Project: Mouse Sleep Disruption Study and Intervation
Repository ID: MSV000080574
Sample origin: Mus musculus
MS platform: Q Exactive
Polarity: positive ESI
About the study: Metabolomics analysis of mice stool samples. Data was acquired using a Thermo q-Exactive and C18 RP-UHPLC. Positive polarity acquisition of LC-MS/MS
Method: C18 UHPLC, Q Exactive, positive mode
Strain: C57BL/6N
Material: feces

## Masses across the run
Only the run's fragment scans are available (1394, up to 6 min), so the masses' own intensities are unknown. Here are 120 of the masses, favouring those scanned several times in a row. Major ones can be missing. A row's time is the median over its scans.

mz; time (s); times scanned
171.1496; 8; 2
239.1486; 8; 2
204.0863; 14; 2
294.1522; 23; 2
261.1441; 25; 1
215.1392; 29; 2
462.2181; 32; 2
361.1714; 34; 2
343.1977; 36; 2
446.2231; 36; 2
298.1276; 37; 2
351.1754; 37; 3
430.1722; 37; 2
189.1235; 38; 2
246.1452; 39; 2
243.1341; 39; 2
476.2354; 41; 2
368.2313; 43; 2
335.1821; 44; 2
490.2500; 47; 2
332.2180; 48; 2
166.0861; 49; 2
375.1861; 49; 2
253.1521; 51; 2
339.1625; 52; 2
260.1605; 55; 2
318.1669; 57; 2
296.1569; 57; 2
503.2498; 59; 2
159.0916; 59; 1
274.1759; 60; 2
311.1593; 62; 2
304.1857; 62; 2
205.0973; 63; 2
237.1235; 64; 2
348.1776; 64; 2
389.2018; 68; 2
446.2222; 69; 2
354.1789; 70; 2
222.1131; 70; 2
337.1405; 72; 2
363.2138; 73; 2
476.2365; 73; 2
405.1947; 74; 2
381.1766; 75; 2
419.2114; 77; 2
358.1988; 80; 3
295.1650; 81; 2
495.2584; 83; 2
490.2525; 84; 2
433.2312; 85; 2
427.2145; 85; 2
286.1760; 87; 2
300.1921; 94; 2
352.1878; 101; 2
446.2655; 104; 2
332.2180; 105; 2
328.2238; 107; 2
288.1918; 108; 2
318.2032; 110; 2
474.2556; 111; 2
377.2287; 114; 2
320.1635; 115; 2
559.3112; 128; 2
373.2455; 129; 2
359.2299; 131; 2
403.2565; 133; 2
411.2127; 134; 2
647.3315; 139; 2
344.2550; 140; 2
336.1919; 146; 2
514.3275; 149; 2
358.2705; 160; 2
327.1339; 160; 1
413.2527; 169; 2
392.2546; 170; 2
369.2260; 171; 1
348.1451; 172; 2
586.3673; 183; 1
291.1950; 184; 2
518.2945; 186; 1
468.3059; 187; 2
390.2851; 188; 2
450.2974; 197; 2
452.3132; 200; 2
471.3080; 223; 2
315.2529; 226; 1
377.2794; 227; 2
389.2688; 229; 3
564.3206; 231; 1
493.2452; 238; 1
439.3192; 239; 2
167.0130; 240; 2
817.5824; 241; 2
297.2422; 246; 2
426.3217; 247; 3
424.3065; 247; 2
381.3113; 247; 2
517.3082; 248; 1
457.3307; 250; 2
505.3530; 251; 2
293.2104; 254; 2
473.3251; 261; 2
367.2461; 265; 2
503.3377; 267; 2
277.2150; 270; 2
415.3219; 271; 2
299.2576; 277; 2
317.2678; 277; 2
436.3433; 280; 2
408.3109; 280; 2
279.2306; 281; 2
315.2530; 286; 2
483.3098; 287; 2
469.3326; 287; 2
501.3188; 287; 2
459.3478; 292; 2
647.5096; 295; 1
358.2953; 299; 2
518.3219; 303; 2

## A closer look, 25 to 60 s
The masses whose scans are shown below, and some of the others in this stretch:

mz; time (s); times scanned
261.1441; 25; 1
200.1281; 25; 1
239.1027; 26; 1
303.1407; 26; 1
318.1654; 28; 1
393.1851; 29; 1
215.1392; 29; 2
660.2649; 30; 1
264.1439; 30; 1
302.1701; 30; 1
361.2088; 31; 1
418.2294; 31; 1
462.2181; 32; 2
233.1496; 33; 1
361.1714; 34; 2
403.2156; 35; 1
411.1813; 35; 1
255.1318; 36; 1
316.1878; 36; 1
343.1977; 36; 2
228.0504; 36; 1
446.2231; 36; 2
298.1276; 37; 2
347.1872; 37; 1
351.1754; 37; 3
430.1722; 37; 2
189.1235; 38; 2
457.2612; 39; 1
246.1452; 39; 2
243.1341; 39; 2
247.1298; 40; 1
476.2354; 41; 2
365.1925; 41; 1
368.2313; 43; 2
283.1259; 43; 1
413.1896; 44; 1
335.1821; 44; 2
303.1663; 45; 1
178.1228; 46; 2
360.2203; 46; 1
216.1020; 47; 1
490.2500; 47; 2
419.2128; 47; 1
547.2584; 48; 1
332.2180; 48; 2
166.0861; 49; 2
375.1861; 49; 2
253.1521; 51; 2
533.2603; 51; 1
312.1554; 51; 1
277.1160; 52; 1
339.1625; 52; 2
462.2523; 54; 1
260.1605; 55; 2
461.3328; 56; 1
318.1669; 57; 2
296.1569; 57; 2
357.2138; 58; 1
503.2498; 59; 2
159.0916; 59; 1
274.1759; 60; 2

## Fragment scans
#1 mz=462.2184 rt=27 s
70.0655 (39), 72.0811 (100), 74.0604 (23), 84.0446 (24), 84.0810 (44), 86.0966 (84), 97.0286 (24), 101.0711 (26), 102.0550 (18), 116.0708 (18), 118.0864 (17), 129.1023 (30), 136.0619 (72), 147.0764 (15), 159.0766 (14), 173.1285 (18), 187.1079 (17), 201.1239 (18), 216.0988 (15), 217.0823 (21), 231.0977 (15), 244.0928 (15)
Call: Ion formula probably C18H32N5O9+. (p = 0.72).
Peak formulas, by exact mass:
70.0655: C4H8N+
72.0811: C4H10N+
74.0604: C3H8NO+
84.0446: C4H6NO+
84.0810: C5H10N+
86.0966: C5H12N+
97.0286: C5H5O2+
101.0711: C4H9N2O+
102.0550: C4H8NO2+
116.0708: C5H10NO2+
118.0864: C5H12NO2+
136.0619: C5H6N5+
147.0764: C5H11N2O3+
159.0766: C6H11N2O3+
173.1285: C8H17N2O2+
187.1079: C8H15N2O3+
201.1239: C9H17N2O3+
216.0988: C8H14N3O4+
217.0823: C8H13N2O5+
231.0977: C9H15N2O5+
244.0928: C9H14N3O5+

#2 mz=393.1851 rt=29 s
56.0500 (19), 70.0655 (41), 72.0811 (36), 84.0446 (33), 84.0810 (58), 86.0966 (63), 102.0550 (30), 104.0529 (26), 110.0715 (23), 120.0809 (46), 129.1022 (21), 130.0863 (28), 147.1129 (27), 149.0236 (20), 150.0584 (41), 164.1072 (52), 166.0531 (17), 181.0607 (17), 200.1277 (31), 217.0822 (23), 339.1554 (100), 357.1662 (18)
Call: Ion formula probably C16H29N2O9+. This scan alone may not settle the call. (p = 0.72).
Peak formulas, by exact mass:
56.0500: C3H6N+
70.0655: C4H8N+
72.0811: C4H10N+
84.0446: C4H6NO+
84.0810: C5H10N+
86.0966: C5H12N+
102.0550: C4H8NO2+
130.0863: C6H12NO2+
147.1129: C6H15N2O2+
149.0236: C8H5O3+
164.1072: C10H14NO+
166.0531: C11H6N2+•
181.0607: C8H9N2O3+
200.1277: C10H18NO3+ (C6H11NO6 lost)
217.0822: C8H13N2O5+ (C8H16O4 lost)
339.1554: C16H23N2O6+ (3 H2O lost)
357.1662: C16H25N2O7+ (2 H2O lost)

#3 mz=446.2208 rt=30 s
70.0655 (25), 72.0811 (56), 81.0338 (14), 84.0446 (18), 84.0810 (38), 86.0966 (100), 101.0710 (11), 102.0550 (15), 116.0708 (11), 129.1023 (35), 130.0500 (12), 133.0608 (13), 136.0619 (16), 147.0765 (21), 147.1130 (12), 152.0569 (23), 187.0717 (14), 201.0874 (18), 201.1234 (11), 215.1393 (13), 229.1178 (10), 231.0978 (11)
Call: Low-mass fragments fit 147.1130 C6H15N2O2+, 147.0765 C5H11N2O3+, 136.0619 C5H6N5+, 130.0500 C5H8NO3+, 116.0708 C5H10NO2+, 102.0550 C4H8NO2+, 101.0710 C4H9N2O+, 86.0966 C5H12N+, 84.0810 C5H10N+, 84.0446 C4H6NO+, 81.0338 C5H5O+, 72.0811 C4H10N+, 70.0655 C4H8N+. No formula scored well. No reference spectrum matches.

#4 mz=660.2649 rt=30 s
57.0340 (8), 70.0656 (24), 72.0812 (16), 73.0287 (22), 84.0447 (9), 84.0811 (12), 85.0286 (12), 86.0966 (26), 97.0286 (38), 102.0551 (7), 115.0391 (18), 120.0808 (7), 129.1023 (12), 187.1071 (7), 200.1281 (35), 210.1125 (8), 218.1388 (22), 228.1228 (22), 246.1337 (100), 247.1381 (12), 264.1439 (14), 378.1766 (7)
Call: Low-mass fragments fit 115.0391 C5H7O3+, 102.0551 C4H8NO2+, 97.0286 C5H5O2+, 86.0966 C5H12N+, 85.0286 C4H5O2+, 84.0811 C5H10N+, 84.0447 C4H6NO+, 73.0287 C3H5O2+, 72.0812 C4H10N+, 70.0656 C4H8N+, 57.0340 C3H5O+. No formula scored well. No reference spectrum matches.

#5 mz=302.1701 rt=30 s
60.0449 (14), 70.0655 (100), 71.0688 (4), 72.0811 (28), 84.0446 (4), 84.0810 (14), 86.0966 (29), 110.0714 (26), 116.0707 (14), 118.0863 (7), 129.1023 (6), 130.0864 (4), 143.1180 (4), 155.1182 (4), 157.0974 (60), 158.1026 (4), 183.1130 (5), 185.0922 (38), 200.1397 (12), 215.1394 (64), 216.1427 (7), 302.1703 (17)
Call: Tentatively Ser-Pro-Val, CC(C)C(NC(=O)C1CCCN1C(=O)C(N)CO)C(=O)O or a related isomer (C13H23N3O5, [M+H]+). (p = 0.70).
Peak formulas, by exact mass:
60.0449: C2H6NO+
70.0655: C4H8N+
72.0811: C4H10N+
84.0446: C4H6NO+
84.0810: C5H10N+
86.0966: C5H12N+
110.0714: C5H8N3+ (C8H16O5 lost)
116.0707: C5H10NO2+ (C8H14N2O3 lost)
118.0863: C5H12NO2+ (C8H12N2O3 lost)
157.0974: C7H13N2O2+ (C6H11NO3 lost)
183.1130: C9H15N2O2+ (C4H9NO3 lost)
185.0922: C8H13N2O3+ (C5H11NO2 lost)
200.1397: C9H18N3O2+ (C4H6O3 lost)
215.1394: C10H19N2O3+ (C3H5NO2 lost)
302.1703: C13H24N3O5+ precursor

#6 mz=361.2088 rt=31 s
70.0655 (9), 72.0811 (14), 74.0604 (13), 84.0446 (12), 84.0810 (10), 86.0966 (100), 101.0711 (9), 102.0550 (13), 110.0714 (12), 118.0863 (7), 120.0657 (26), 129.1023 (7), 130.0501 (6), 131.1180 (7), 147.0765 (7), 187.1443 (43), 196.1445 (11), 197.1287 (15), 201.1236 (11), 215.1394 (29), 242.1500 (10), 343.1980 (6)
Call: Tentatively Leu-Gln-Thr, CC(C)CC(N)C(=O)NC(CCC(N)=O)C(=O)NC(C(=O)O)C(C)O or a related isomer (C15H28N4O6, [M+H]+). (p = 0.52).
Candidates for C15H28N4O6 [M+H]+, with the chance of each:
Leu-Gln-Thr, CC(C)CC(N)C(=O)NC(CCC(N)=O)C(=O)NC(C(=O)O)C(C)O 0.33
Leu-Thr-Gln, CC(C)CC(N)C(=O)NC(C(=O)NC(CCC(N)=O)C(=O)O)C(C)O 0.05
Ile-Gln-Thr, CCC(C)C(N)C(=O)NC(CCC(N)=O)C(=O)NC(C(=O)O)C(C)O 0.05
none of these 0.57
Peak formulas, by exact mass:
70.0655: C4H8N+
72.0811: C4H10N+
74.0604: C3H8NO+
84.0446: C4H6NO+
84.0810: C5H10N+
86.0966: C5H12N+
101.0711: C4H9N2O+
102.0550: C4H8NO2+
110.0714: C5H8N3+
118.0863: C5H12NO2+
130.0501: C5H8NO3+
131.1180: C6H15N2O+
147.0765: C5H11N2O3+
187.1443: C9H19N2O2+ (C6H10N2O4 lost)
196.1445: C10H18N3O+ (C5H11NO5 lost)
197.1287: C10H17N2O2+ (C5H12N2O4 lost)
201.1236: C9H17N2O3+ (C6H12N2O3 lost)
215.1394: C10H19N2O3+ (C5H10N2O3 lost)
242.1500: C11H20N3O3+ (C4H9NO3 lost)
343.1980: C15H27N4O5+ (H2O lost)

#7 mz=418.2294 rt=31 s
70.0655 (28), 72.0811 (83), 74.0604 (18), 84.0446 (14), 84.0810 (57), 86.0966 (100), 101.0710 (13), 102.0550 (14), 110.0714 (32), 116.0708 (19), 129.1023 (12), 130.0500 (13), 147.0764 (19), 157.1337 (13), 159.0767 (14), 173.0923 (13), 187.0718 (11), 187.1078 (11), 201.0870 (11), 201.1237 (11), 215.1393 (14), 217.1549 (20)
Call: C17H32N5O7+; most likely C17H31N5O7 as [M+H]+. No structure assigned. This scan alone may not settle the call. (p = 0.79).
Candidates for C17H31N5O7 [M+H]+, with the chance of each:
CC(C)CC(NC(=O)C(CCC(N)=O)NC(=O)C(N)CO)C(=O)NC(C)C(=O)O (in silico) 0.10
none of these 0.90
Peak formulas, by exact mass:
70.0655: C4H8N+
72.0811: C4H10N+
74.0604: C3H8NO+
84.0446: C4H6NO+
84.0810: C5H10N+
86.0966: C5H12N+
101.0710: C4H9N2O+
102.0550: C4H8NO2+
110.0714: C5H8N3+
116.0708: C5H10NO2+
130.0500: C5H8NO3+
147.0764: C5H11N2O3+
157.1337: C8H17N2O+
159.0767: C6H11N2O3+
173.0923: C7H13N2O3+
187.0718: C7H11N2O4+
187.1078: C8H15N2O3+
201.0870: C8H13N2O4+
201.1237: C9H17N2O3+
215.1393: C10H19N2O3+
217.1549: C10H21N2O3+

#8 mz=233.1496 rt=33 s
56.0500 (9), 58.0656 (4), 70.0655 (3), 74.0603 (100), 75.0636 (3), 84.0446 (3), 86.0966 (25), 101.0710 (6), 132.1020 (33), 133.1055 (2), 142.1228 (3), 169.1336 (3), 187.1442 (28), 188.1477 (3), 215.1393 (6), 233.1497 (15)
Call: C10H21N2O4+; most likely C10H20N2O4 as [M+H]+. No structure assigned. (p = 0.99). Class: Carboxylic acids and derivatives.
Peak formulas, by exact mass:
56.0500: C3H6N+ (C7H15NO4 lost)
74.0603: C3H8NO+ (C7H13NO3 lost)
86.0966: C5H12N+ (C5H9NO4 lost)
101.0710: C4H9N2O+ (C6H12O3 lost)
132.1020: C6H14NO2+ (C4H7NO2 lost)
187.1442: C9H19N2O2+ (CH2O2 lost)
215.1393: C10H19N2O3+ (H2O lost)
233.1497: C10H21N2O4+ precursor

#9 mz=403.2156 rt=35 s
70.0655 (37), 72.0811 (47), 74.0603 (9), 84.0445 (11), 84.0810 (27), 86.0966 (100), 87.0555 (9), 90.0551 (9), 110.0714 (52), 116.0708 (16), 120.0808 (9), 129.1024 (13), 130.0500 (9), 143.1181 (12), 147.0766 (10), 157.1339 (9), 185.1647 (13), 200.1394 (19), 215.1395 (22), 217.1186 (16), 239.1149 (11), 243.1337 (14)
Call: Low-mass fragments fit 157.1339 C8H17N2O+, 147.0766 C5H11N2O3+, 143.1181 C7H15N2O+, 130.0500 C5H8NO3+, 116.0708 C5H10NO2+, 110.0714 C5H8N3+, 90.0551 C3H8NO2+, 87.0555 C3H7N2O+, 86.0966 C5H12N+, 84.0810 C5H10N+, 84.0445 C4H6NO+, 74.0603 C3H8NO+, 72.0811 C4H10N+, 70.0655 C4H8N+. No formula scored well. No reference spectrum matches.

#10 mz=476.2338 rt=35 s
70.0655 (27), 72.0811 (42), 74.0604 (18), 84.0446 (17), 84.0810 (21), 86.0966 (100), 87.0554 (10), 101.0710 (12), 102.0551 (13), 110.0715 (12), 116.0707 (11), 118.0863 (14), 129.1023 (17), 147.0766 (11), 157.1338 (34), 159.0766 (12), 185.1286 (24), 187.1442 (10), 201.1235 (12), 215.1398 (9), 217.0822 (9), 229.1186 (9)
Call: Ion formula probably C19H34N5O9+. This scan alone may not settle the call. (p = 0.60).
Peak formulas, by exact mass:
70.0655: C4H8N+
72.0811: C4H10N+
74.0604: C3H8NO+
84.0446: C4H6NO+
84.0810: C5H10N+
86.0966: C5H12N+
87.0554: C3H7N2O+
101.0710: C4H9N2O+
102.0551: C4H8NO2+
110.0715: C5H8N3+
116.0707: C5H10NO2+
118.0863: C5H12NO2+
147.0766: C5H11N2O3+
157.1338: C8H17N2O+
159.0766: C6H11N2O3+
185.1286: C9H17N2O2+
187.1442: C9H19N2O2+
201.1235: C9H17N2O3+
215.1398: C10H19N2O3+
217.0822: C8H13N2O5+
229.1186: C10H17N2O4+

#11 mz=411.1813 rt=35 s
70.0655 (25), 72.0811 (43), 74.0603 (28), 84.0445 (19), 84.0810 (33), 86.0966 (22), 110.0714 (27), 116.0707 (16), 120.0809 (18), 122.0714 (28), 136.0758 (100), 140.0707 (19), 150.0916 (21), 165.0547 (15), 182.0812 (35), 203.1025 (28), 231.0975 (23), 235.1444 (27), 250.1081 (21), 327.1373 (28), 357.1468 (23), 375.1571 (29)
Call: Low-mass fragments fit 150.0916 C9H12NO+, 136.0758 C8H10NO+, 122.0714 C6H8N3+, 116.0707 C5H10NO2+, 86.0966 C5H12N+, 84.0810 C5H10N+, 84.0445 C4H6NO+, 74.0603 C3H8NO+, 72.0811 C4H10N+, 70.0655 C4H8N+. No formula scored well. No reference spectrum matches.

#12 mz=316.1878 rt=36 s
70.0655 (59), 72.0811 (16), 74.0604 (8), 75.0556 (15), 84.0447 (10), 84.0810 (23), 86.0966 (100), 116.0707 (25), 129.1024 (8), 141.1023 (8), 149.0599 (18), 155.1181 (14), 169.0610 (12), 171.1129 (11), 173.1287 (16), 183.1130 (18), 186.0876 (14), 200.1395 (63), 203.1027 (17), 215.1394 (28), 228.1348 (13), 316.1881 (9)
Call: Ion formula probably C14H26N3O5+. (p = 0.72).
Peak formulas, by exact mass:
70.0655: C4H8N+
72.0811: C4H10N+
74.0604: C3H8NO+
75.0556: C2H7N2O+
84.0447: C4H6NO+
84.0810: C5H10N+
86.0966: C5H12N+
116.0707: C5H10NO2+
141.1023: C7H13N2O+ (C7H13NO4 lost)
149.0599: C9H9O2+
155.1181: C8H15N2O+ (C6H11NO4 lost)
169.0610: C7H9N2O3+ (C7H17NO2 lost)
171.1129: C8H15N2O2+ (C6H11NO3 lost)
173.1287: C8H17N2O2+ (C6H9NO3 lost)
183.1130: C9H15N2O2+ (C5H11NO3 lost)
186.0876: C7H12N3O3+ (C7H14O2 lost)
200.1395: C9H18N3O2+ (C5H8O3 lost)
203.1027: C8H15N2O4+ (C6H11NO lost)
215.1394: C10H19N2O3+ (C4H7NO2 lost)
228.1348: C10H18N3O3+ (C4H8O2 lost)
316.1881: C14H26N3O5+ precursor

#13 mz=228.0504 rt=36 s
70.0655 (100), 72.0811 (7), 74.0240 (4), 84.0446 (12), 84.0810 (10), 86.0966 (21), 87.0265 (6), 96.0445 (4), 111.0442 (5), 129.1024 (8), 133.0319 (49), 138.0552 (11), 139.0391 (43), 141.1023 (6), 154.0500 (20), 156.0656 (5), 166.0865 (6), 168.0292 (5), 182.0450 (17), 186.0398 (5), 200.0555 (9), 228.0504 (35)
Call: The ion is C9H10NO6+.

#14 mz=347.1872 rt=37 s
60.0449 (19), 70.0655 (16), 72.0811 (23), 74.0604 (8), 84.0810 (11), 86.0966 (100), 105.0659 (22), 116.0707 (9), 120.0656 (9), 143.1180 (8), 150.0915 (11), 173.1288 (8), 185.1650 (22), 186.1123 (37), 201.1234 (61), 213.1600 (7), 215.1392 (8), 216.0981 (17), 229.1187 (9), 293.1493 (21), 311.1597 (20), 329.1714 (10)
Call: Low-mass fragments fit 150.0915 C9H12NO+, 116.0707 C5H10NO2+, 105.0659 C3H9N2O2+, 86.0966 C5H12N+, 84.0810 C5H10N+, 74.0604 C3H8NO+, 72.0811 C4H10N+, 70.0655 C4H8N+, 60.0449 C2H6NO+. No formula scored well. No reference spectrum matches.

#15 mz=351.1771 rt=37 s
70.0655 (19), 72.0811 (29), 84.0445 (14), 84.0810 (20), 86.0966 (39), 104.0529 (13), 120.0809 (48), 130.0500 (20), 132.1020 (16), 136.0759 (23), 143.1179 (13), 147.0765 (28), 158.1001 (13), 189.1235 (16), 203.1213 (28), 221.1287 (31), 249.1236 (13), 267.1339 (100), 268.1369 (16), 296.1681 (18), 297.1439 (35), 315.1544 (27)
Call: C14H27N2O8+; most likely C14H26N2O8 as [M+H]+. No structure assigned. (p = 0.85). Class: Carboxylic acids and derivatives.
Candidates for C14H26N2O8 [M+H]+, with the chance of each:
CC(C)CC(NC(=O)CNCC(=O)C(O)C(O)C(O)CO)C(=O)O (in silico) 0.10
CCC(C)C(NC(=O)CNCC(=O)C(O)C(O)C(O)CO)C(=O)O (in silico) 0.03
none of these 0.87
Peak formulas, by exact mass:
70.0655: C4H8N+
72.0811: C4H10N+
84.0445: C4H6NO+
84.0810: C5H10N+
86.0966: C5H12N+
130.0500: C5H8NO3+
132.1020: C6H14NO2+
136.0759: C8H10NO+
143.1179: C7H15N2O+
147.0765: C5H11N2O3+
189.1235: C8H17N2O3+ (C6H10O5 lost)
221.1287: C12H17N2O2+
249.1236: C13H17N2O3+
267.1339: C13H19N2O4+
297.1439: C14H21N2O5+ (3 H2O lost)
315.1544: C14H23N2O6+ (2 H2O lost)

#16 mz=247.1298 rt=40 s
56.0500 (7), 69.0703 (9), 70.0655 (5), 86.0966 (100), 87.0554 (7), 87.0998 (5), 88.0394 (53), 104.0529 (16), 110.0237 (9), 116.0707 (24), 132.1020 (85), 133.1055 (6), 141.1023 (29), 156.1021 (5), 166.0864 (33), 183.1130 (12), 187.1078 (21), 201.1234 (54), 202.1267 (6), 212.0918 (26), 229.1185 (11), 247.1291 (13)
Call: C10H19N2O5+; most likely C10H18N2O5 as [M+H]+. No structure assigned. (p = 0.97).
Peak formulas, by exact mass:
56.0500: C3H6N+ (C7H13NO5 lost)
69.0703: C5H9+ (C5H10N2O5 lost)
70.0655: C4H8N+ (C6H11NO5 lost)
86.0966: C5H12N+ (C5H7NO5 lost)
87.0554: C3H7N2O+ (C7H12O4 lost)
88.0394: C3H6NO2+ (C7H13NO3 lost)
110.0237: C5H4NO2+
116.0707: C5H10NO2+ (C5H9NO3 lost)
132.1020: C6H14NO2+ (C4H5NO3 lost)
141.1023: C7H13N2O+ (C3H6O4 lost)
156.1021: C8H14NO2+ (C2H5NO3 lost)
166.0864: C9H12NO2+
183.1130: C9H15N2O2+ (CH2O2 + H2O lost)
187.1078: C8H15N2O3+ (C2H4O2 lost)
201.1234: C9H17N2O3+ (CH2O2 lost)
212.0918: C10H14NO4+ (H2O + NH3 lost)
229.1185: C10H17N2O4+ (H2O lost)
247.1291: C10H19N2O5+ precursor

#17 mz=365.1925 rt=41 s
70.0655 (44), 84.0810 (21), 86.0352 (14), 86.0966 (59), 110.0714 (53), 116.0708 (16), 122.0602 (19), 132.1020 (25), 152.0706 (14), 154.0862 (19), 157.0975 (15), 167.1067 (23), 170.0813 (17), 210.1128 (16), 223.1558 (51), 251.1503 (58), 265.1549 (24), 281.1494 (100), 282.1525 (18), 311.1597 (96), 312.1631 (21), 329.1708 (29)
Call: Ion formula probably C15H29N2O8+. (p = 0.52).
Peak formulas, by exact mass:
70.0655: C4H8N+
84.0810: C5H10N+
86.0966: C5H12N+
116.0708: C5H10NO2+
122.0602: C7H8NO+
132.1020: C6H14NO2+
152.0706: C8H10NO2+
154.0862: C8H12NO2+
157.0975: C7H13N2O2+
167.1067: C10H15O2+ (C5H14N2O6 lost)
170.0813: C8H12NO3+ (C7H17NO5 lost)
223.1558: C13H21NO2+•
251.1503: C11H23O6+ (C4H6N2O2 lost)
265.1549: C14H21N2O3+
281.1494: C14H21N2O4+
311.1597: C15H23N2O5+ (3 H2O lost)
329.1708: C15H25N2O6+ (2 H2O lost)

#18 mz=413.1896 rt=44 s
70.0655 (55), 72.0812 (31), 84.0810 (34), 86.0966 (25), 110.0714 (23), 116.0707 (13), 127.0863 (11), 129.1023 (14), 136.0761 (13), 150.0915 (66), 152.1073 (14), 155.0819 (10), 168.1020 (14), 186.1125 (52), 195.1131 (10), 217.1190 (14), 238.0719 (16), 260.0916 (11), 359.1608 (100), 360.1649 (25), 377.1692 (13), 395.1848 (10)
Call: Ion formula probably C17H30N2NaO8+. Another ion of the same compound would help confirm this. (p = 0.66).
Peak formulas, by exact mass:
70.0655: C4H8N+
72.0812: C4H10N+
84.0810: C5H10N+
86.0966: C5H12N+
116.0707: C5H10NO2+
127.0863: C6H11N2O+
136.0761: C8H10NO+
150.0915: C9H12NO+
152.1073: C9H14NO+
155.0819: C7H11N2O2+
168.1020: C9H14NO2+
186.1125: C9H16NO3+
195.1131: C10H15N2O2+
217.1190: C9H17N2O4+ (C8H13NaO4 lost)
260.0916: C14H14NO4+

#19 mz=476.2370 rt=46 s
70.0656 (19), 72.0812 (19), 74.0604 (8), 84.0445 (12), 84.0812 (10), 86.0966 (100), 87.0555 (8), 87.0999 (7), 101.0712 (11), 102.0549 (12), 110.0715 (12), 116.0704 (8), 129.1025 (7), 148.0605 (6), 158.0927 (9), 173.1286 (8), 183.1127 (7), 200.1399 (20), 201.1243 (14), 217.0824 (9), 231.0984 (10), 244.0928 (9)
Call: Ion formula probably C19H34N5O9+. This scan alone may not settle the call. (p = 0.63).
Peak formulas, by exact mass:
70.0656: C4H8N+
72.0812: C4H10N+
74.0604: C3H8NO+
84.0445: C4H6NO+
84.0812: C5H10N+
86.0966: C5H12N+
87.0555: C3H7N2O+
101.0712: C4H9N2O+
102.0549: C4H8NO2+
110.0715: C5H8N3+
116.0704: C5H10NO2+
148.0605: C5H10NO4+
158.0927: C6H12N3O2+
173.1286: C8H17N2O2+
183.1127: C9H15N2O2+
200.1399: C9H18N3O2+
201.1243: C9H17N2O3+
217.0824: C8H13N2O5+
231.0984: C9H15N2O5+
244.0928: C9H14N3O5+

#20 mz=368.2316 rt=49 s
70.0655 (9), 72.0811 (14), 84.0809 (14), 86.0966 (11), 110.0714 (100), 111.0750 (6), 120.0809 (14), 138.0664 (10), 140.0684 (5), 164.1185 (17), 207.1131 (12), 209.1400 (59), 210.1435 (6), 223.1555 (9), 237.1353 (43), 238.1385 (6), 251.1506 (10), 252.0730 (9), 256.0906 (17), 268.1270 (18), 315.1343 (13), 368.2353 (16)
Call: C17H30N5O4+; most likely C17H29N5O4 as [M+H]+. No structure assigned. This scan alone may not settle the call. (p = 0.72).
Peak formulas, by exact mass:
70.0655: C4H8N+
72.0811: C4H10N+
84.0809: C5H10N+
86.0966: C5H12N+
110.0714: C5H8N3+
138.0664: C6H8N3O+
164.1185: C9H14N3+
207.1131: C11H15N2O2+ (C6H15N3O2 lost)
209.1400: C10H17N4O+ (C7H13NO3 lost)
223.1555: C11H19N4O+ (C6H11NO3 lost)
237.1353: C11H17N4O2+ (C6H13NO2 lost)
251.1506: C12H19N4O2+ (C5H11NO2 lost)

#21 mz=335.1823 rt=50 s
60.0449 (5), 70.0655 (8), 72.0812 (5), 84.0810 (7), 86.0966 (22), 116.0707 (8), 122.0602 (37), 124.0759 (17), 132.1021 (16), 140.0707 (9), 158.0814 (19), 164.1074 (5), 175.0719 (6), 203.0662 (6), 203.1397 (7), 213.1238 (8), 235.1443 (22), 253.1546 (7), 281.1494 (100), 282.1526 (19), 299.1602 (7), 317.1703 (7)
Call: C14H27N2O7+; most likely C14H26N2O7 as [M+H]+. No structure assigned. (p = 0.72).
Peak formulas, by exact mass:
60.0449: C2H6NO+
70.0655: C4H8N+
72.0812: C4H10N+
84.0810: C5H10N+
86.0966: C5H12N+
116.0707: C5H10NO2+
122.0602: C7H8NO+
124.0759: C7H10NO+
132.1021: C6H14NO2+
140.0707: C7H10NO2+ (C7H17NO5 lost)
158.0814: C7H12NO3+ (C7H15NO4 lost)
164.1074: C10H14NO+
175.0719: C6H11N2O4+ (C8H16O3 lost)
203.0662: C7H11N2O5+ (C7H16O2 lost)
203.1397: C9H19N2O3+ (C5H8O4 lost)
213.1238: C10H17N2O3+ (C4H10O4 lost)
235.1443: C13H19N2O2+
253.1546: C13H21N2O3+
281.1494: C14H21N2O4+ (3 H2O lost)
299.1602: C14H23N2O5+ (2 H2O lost)
317.1703: C14H25N2O6+ (H2O lost)

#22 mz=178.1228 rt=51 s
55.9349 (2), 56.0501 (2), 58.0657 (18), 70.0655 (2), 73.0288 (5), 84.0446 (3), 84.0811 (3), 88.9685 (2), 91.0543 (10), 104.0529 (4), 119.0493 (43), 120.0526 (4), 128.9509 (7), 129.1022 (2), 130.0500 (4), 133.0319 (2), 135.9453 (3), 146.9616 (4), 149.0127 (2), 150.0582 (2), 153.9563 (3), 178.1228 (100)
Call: [M]+ of C11H16NO, probably trimethyl(phenacyl)azanium, C[N+](C)(C)CC(=O)c1ccccc1. (p = 0.75).
Candidates for C11H16NO [M]+, with the chance of each:
trimethyl(phenacyl)azanium, C[N+](C)(C)CC(=O)c1ccccc1 0.75
none of these 0.25
Peak formulas, by exact mass:
56.0501: C3H6N+ (C8H10O lost)
58.0657: C3H8N+ dimethyliminium
70.0655: C4H8N+ (C7H8O lost)
84.0446: C4H6NO+ (C7H10 lost)
84.0811: C5H10N+ (C6H6O lost)
91.0543: C7H7+ (C4H9NO lost)
119.0493: C8H7O+ (C3H9N lost)
178.1228: C11H16NO+ precursor

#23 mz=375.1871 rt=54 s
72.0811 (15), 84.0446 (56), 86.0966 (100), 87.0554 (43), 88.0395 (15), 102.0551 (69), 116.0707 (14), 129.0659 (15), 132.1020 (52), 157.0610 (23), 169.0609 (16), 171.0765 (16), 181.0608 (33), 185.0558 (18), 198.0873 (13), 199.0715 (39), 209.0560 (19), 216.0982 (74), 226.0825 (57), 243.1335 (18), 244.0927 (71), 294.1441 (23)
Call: Tentatively Asn-Glu-Ile, CCC(C)C(NC(=O)C(CCC(=O)O)NC(=O)C(N)CC(N)=O)C(=O)O or a related isomer (C15H26N4O7, [M+H]+). (p = 0.52).
Candidates for C15H26N4O7 [M+H]+, with the chance of each:
Asn-Glu-Ile, CCC(C)C(NC(=O)C(CCC(=O)O)NC(=O)C(N)CC(N)=O)C(=O)O 0.34
Asn-Glu-Leu, CC(C)CC(NC(=O)C(CCC(=O)O)NC(=O)C(N)CC(N)=O)C(=O)O 0.03
none of these 0.63
Peak formulas, by exact mass:
72.0811: C4H10N+
84.0446: C4H6NO+
86.0966: C5H12N+
87.0554: C3H7N2O+
88.0395: C3H6NO2+
102.0551: C4H8NO2+
116.0707: C5H10NO2+
129.0659: C5H9N2O2+
132.1020: C6H14NO2+
157.0610: C6H9N2O3+
169.0609: C7H9N2O3+
171.0765: C7H11N2O3+
181.0608: C8H9N2O3+ (C7H18N2O4 lost)
185.0558: C7H9N2O4+ (C8H18N2O3 lost)
198.0873: C8H12N3O3+ (C7H15NO4 lost)
199.0715: C8H11N2O4+ (C7H16N2O3 lost)
216.0982: C8H14N3O4+ (C7H13NO3 lost)
226.0825: C9H12N3O4+ (C6H15NO3 lost)
243.1335: C11H19N2O4+ (C4H8N2O3 lost)
244.0927: C9H14N3O5+ (C6H13NO2 lost)
294.1441: C14H20N3O4+

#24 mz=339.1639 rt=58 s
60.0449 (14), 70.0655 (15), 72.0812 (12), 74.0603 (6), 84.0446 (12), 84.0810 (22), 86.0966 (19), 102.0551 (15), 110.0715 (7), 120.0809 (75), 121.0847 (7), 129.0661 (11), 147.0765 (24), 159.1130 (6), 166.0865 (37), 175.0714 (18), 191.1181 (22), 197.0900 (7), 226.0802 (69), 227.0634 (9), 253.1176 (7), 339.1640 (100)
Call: C13H24N4NaO5+; most likely C13H24N4O5 as [M+Na]+. No structure assigned. (p = 0.78).
Peak formulas, by exact mass:
60.0449: C2H6NO+
70.0655: C4H8N+
72.0812: C4H10N+
74.0603: C3H8NO+
84.0446: C4H6NO+
84.0810: C5H10N+
86.0966: C5H12N+
102.0551: C4H8NO2+
110.0715: C5H8N3+
129.0661: C5H9N2O2+
147.0765: C5H11N2O3+ (C8H13N2NaO2 lost)
159.1130: C7H15N2O2+ (C6H9N2NaO3 lost)
166.0865: C9H12NO2+ (C4H12N3NaO3 lost)
175.0714: C6H11N2O4+ (C7H13N2NaO lost)
191.1181: C11H15N2O+
197.0900: C7H14N2NaO3+ (C6H10N2O2 lost)
226.0802: C7H13N3NaO4+ (C6H11NO lost)
227.0634: C7H12N2NaO5+ (C6H12N2 lost)
253.1176: C12H17N2O4+
339.1640: C13H24N4NaO5+ precursor

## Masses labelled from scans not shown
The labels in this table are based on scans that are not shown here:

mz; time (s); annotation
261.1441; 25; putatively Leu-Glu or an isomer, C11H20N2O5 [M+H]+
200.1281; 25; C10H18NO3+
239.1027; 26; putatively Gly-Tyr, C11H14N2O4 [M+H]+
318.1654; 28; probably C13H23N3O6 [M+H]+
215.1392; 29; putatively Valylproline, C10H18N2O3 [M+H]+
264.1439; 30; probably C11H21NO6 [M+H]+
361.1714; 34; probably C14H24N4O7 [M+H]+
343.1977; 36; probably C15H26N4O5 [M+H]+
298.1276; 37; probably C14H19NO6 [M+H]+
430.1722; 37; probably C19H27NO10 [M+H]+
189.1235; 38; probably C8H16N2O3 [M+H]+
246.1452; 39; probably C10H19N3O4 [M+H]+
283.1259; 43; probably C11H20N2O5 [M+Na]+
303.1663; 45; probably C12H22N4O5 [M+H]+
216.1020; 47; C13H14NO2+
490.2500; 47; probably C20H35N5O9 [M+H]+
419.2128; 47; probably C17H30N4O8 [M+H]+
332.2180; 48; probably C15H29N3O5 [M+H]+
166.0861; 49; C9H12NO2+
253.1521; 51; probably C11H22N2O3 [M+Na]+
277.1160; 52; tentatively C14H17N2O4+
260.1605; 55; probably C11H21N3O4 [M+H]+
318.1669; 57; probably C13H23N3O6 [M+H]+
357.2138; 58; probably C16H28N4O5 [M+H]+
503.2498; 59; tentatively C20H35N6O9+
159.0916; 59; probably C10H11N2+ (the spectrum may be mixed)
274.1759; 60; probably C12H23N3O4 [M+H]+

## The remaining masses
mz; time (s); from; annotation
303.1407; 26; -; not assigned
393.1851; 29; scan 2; tentatively C16H29N2O9+
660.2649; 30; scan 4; not assigned
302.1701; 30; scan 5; tentatively Ser-Pro-Val or an isomer, C13H23N3O5 [M+H]+
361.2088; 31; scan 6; tentatively Leu-Gln-Thr or an isomer, C15H28N4O6 [M+H]+
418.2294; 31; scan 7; probably C17H31N5O7 [M+H]+
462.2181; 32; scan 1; tentatively C18H32N5O9+
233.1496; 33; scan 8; probably C10H20N2O4 [M+H]+
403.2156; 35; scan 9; not assigned
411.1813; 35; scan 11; not assigned
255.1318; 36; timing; probably [M+Na]+ of the molecule that gives 233.1496 (C10H20N2O4)
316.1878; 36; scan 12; tentatively C14H26N3O5+
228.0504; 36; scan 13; probably C9H10NO6+
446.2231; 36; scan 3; not assigned
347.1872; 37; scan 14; not assigned
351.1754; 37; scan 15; probably C14H26N2O8 [M+H]+
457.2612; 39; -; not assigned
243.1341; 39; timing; probably [M+H-H2O]+ of the molecule that gives 283.1259 (C11H20N2O5)
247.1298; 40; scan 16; probably C10H18N2O5 [M+H]+
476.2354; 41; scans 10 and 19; tentatively C19H34N5O9+
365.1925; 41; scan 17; tentatively C15H29N2O8+
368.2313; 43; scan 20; probably C17H29N5O4 [M+H]+
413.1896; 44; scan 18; tentatively C17H30N2NaO8+
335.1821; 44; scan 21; probably C14H26N2O7 [M+H]+
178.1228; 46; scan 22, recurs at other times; likely trimethyl(phenacyl)azanium, C11H16NO [M]+ (perhaps background, or a peak's tail)
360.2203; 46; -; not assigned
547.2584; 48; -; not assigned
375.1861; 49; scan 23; tentatively Asn-Glu-Ile or an isomer, C15H26N4O7 [M+H]+
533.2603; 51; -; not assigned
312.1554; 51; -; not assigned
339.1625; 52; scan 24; probably C13H24N4O5 [M+Na]+
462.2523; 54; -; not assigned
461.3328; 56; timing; probably [2M+H]+ of the molecule that gives 253.1521 (C11H22N2O3)
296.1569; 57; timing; probably [M+Na]+ of the molecule that gives 274.1759 (C12H23N3O4)

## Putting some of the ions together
- At 33 s, 2 masses probably come from one molecule, C10H20N2O4: 233.1496 [M+H]+ and 255.1318 [M+Na]+.
- At 43 s, 2 masses probably come from one molecule, C11H20N2O5: 283.1259 [M+Na]+ and 243.1341 [M+H-H2O]+.
- At 51 s, 2 masses probably come from one molecule, C11H22N2O3: 253.1521 [M+Na]+ and 461.3328 [2M+H]+.
- At 60 s, 2 masses probably come from one molecule, C12H23N3O4: 274.1759 [M+H]+ and 296.1569 [M+Na]+.